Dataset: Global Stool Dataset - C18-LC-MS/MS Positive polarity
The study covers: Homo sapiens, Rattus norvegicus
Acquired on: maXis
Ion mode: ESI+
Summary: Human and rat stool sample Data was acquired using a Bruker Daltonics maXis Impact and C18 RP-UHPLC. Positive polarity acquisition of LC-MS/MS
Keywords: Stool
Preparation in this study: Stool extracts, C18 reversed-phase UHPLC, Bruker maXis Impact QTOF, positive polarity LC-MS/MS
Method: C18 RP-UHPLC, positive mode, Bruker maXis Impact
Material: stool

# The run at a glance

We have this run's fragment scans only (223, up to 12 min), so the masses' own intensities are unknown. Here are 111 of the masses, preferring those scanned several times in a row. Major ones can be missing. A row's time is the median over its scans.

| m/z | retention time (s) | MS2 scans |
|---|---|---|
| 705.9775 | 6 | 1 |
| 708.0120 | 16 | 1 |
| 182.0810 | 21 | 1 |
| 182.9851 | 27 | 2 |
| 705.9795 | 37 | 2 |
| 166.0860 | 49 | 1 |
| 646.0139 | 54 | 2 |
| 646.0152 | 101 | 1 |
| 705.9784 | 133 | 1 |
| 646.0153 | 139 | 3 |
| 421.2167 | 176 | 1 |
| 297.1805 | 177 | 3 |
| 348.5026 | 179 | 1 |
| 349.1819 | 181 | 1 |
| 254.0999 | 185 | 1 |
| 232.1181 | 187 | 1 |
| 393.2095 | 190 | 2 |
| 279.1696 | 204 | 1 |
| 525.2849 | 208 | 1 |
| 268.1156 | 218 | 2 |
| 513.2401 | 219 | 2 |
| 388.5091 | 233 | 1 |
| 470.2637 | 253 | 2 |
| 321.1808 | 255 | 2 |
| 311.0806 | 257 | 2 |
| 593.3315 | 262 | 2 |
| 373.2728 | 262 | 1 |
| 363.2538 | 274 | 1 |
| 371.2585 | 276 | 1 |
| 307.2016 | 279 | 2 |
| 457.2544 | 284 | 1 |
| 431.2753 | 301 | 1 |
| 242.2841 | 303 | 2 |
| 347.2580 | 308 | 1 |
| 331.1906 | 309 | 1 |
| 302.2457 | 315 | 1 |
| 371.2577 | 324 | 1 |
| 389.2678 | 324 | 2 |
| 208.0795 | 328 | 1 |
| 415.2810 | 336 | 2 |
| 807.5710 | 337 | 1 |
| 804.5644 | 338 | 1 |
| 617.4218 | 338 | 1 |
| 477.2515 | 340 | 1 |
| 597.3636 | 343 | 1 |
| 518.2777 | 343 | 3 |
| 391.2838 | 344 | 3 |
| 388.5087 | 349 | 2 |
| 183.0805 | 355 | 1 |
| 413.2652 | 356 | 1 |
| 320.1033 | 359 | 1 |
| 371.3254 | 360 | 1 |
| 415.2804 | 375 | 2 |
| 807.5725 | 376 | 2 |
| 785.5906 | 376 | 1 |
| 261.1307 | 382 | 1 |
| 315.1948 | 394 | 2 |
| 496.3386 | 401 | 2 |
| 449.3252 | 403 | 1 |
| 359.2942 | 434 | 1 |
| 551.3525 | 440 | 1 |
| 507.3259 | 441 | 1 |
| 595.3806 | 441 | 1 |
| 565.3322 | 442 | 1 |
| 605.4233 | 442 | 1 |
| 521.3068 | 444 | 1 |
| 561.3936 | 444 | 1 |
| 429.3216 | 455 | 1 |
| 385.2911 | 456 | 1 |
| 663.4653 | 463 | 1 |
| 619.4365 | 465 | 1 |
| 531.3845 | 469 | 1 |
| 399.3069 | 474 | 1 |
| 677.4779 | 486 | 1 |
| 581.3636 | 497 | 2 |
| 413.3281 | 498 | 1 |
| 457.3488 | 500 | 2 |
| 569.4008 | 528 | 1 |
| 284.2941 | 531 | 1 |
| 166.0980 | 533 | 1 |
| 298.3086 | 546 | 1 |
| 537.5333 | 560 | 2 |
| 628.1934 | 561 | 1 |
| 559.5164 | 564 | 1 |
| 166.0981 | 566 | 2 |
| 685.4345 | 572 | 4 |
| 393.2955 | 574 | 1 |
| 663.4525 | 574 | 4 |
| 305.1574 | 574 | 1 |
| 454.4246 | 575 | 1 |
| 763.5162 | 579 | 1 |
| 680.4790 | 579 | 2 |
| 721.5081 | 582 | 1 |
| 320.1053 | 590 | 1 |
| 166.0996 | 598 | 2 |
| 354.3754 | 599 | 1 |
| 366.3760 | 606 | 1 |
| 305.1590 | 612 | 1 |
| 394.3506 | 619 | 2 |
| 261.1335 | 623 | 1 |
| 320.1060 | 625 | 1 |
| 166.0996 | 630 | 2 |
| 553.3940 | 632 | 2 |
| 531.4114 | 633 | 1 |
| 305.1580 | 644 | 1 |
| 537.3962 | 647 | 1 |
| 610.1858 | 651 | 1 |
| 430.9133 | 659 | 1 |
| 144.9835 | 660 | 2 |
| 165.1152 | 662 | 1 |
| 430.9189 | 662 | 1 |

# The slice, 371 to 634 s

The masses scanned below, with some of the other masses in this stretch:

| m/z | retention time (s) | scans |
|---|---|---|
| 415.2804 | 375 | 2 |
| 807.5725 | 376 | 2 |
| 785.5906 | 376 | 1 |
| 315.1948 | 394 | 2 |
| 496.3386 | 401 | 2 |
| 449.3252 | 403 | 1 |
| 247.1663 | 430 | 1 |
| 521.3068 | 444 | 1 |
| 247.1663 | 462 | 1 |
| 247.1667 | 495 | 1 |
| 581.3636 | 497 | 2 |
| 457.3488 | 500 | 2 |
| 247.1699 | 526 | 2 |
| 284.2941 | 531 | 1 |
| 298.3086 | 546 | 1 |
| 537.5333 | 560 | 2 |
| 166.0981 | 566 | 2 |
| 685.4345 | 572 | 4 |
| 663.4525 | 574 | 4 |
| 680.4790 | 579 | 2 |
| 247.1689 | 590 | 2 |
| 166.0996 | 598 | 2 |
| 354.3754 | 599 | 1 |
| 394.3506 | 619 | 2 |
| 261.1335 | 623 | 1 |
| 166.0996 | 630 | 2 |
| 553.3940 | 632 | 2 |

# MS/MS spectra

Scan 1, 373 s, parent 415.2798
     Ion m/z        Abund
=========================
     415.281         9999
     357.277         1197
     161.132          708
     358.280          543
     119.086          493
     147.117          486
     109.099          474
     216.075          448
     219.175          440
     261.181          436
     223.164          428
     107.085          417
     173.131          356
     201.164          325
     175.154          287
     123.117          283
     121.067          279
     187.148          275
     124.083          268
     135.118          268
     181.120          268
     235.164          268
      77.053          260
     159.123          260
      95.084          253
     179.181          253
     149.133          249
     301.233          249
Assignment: Assigned product ions: 161.132 C12H17+, 119.086 C9H11+. Composition C24H40NaO4+; not identified further. May be an in-source fragment. Confidence 1.00.

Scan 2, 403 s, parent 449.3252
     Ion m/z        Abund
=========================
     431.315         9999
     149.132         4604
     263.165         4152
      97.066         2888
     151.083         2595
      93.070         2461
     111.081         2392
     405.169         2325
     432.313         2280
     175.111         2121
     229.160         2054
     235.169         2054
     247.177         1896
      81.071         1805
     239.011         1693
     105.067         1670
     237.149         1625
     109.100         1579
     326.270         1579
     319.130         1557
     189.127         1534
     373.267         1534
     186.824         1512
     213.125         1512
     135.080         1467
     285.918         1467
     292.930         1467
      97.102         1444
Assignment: Precursor loses H2O to 431.315. Fragment formulas: 431.315 C27H43O4+, 263.165 C16H23O3+, 149.132 C11H17+. Best ion formula, uncertain: C27H45O5+. Confidence 0.84.
Candidates for C27H44O5 [M+H]+, with the chance of each:
  CCCCCCCCC=CCCCCCCCC=C1CC(C=CC(=O)OC)(CO)OC1=O (0.23)
  stolonoxide B, C=CCCCC=CC=CCCCCCCCCC1CCC(C2CCC(CC(=O)O)OO2)O1 (0.05)
  not listed (0.72)

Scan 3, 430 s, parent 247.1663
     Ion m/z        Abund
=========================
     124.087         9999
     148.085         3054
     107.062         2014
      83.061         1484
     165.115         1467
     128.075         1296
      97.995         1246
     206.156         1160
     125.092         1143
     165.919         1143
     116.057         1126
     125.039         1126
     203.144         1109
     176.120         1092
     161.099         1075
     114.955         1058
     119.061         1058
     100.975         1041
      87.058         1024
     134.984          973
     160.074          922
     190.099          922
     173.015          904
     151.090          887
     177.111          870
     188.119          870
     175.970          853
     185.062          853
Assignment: Fragment formulas: 148.085 C8H10N3+, 124.087 C6H10N3+, 83.061 C4H7N2+. Best ion formula, uncertain: C12H19N6+.

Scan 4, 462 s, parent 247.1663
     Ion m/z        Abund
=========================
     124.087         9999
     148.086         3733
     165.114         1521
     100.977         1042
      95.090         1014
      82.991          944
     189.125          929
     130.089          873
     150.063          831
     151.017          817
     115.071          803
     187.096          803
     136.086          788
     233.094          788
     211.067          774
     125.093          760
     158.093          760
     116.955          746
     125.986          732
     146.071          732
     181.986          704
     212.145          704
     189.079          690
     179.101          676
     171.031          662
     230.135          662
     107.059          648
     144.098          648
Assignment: Composition C12H19N6+; not identified further. Confidence 0.93.

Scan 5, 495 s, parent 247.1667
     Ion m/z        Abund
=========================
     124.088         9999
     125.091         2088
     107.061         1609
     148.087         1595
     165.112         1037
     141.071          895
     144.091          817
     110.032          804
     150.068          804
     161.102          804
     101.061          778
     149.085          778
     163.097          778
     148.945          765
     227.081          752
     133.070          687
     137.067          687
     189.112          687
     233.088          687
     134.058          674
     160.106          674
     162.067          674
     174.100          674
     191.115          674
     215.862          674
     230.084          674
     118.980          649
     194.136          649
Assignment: Composition C12H19N6+; not identified further. This scan alone may not settle the call. Confidence 0.93.

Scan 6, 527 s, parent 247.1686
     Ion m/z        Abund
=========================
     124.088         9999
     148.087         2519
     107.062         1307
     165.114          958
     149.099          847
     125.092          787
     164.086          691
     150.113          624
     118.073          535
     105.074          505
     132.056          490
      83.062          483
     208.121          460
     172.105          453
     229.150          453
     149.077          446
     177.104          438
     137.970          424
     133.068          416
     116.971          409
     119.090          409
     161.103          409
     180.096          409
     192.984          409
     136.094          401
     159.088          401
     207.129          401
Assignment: Composition C16H23O2+; not identified further. Confidence 0.96.

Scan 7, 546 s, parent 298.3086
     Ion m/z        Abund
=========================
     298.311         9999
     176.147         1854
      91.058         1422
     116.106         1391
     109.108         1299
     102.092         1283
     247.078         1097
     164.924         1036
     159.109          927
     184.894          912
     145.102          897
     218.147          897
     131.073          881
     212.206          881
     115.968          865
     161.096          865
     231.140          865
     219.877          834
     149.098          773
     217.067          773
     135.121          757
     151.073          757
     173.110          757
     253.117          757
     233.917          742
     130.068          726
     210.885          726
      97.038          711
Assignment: Best ion formula, uncertain: C19H40NO+. This scan alone may not settle the call.

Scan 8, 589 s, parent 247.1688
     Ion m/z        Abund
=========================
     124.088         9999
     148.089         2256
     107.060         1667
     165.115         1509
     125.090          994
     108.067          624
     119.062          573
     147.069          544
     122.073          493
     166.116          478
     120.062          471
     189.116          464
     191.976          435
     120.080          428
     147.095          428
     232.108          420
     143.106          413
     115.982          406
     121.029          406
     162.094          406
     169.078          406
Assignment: Assigned product ions: 143.106 C8H15O2+, 121.029 C7H5O2+. Composition C16H23O2+; not identified further. Confidence 0.94.

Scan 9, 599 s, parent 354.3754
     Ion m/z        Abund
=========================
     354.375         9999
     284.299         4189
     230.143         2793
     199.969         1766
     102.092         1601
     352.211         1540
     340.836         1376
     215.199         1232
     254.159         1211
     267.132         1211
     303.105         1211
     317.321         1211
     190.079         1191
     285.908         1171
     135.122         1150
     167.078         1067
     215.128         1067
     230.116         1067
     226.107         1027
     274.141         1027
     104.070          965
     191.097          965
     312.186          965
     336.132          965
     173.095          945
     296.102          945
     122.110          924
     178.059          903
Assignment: Fragments with one fitting formula: 104.070 C4H10NO2+, 102.092 C5H12NO+.

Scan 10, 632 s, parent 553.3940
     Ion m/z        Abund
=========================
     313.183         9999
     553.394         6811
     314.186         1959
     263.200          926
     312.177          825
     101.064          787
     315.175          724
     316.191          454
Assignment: Best ion formula, uncertain: C30H58NaO5S+. This scan alone may not settle the call. Confidence 0.60.
Candidates for C30H58O5S [M+Na]+, with the chance of each:
  Didodecyl 3,3'-sulphinylbispropionate, CCCCCCCCCCCCOC(=O)CC[S+]([O-])CCC(=O)OCCCCCCCCCCCC (0.20)
  not listed (0.80)

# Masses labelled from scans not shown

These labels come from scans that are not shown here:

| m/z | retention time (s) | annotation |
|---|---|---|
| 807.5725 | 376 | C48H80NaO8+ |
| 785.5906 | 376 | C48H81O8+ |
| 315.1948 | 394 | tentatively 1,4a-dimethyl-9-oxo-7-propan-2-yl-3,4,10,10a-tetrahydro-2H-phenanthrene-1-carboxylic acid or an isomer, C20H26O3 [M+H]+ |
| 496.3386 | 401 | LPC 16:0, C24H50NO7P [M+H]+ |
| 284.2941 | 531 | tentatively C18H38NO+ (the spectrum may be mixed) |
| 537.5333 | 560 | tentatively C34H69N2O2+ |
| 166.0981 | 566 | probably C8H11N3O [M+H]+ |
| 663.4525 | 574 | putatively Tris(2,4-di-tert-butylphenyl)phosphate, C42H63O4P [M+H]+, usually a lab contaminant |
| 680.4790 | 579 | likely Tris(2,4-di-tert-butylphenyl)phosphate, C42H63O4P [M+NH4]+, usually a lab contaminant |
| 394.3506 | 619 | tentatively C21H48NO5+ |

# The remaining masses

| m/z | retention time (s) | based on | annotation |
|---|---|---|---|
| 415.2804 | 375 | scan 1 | C24H40NaO4+ |
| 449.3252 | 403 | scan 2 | tentatively C27H45O5+ |
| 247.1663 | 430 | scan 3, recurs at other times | tentatively C12H19N6+ (perhaps background, or a peak's tail) |
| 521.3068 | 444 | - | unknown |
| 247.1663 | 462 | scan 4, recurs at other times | C12H19N6+ (perhaps background, or a peak's tail) |
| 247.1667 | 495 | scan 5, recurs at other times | probably C12H19N6+ (perhaps background, or a peak's tail) |
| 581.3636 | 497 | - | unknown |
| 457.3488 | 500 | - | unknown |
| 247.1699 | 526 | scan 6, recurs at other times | C16H23O2+ (perhaps background, or a peak's tail) |
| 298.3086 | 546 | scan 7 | tentatively C19H40NO+ |
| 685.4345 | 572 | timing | probably [M+Na]+ of the molecule that gives 663.4525 (putatively Tris(2,4-di-tert-butylphenyl)phosphate), usually a lab contaminant |
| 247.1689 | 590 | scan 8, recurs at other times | C16H23O2+ (perhaps background, or a peak's tail) |
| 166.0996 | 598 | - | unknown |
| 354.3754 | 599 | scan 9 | unknown |
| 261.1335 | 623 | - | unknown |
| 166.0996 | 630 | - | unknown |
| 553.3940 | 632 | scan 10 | tentatively C30H58NaO5S+ |

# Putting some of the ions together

- At 574 s, 2 masses probably come from one molecule, putatively Tris(2,4-di-tert-butylphenyl)phosphate (C42H63O4P), usually a lab contaminant: 663.4525 [M+H]+ and 685.4345 [M+Na]+.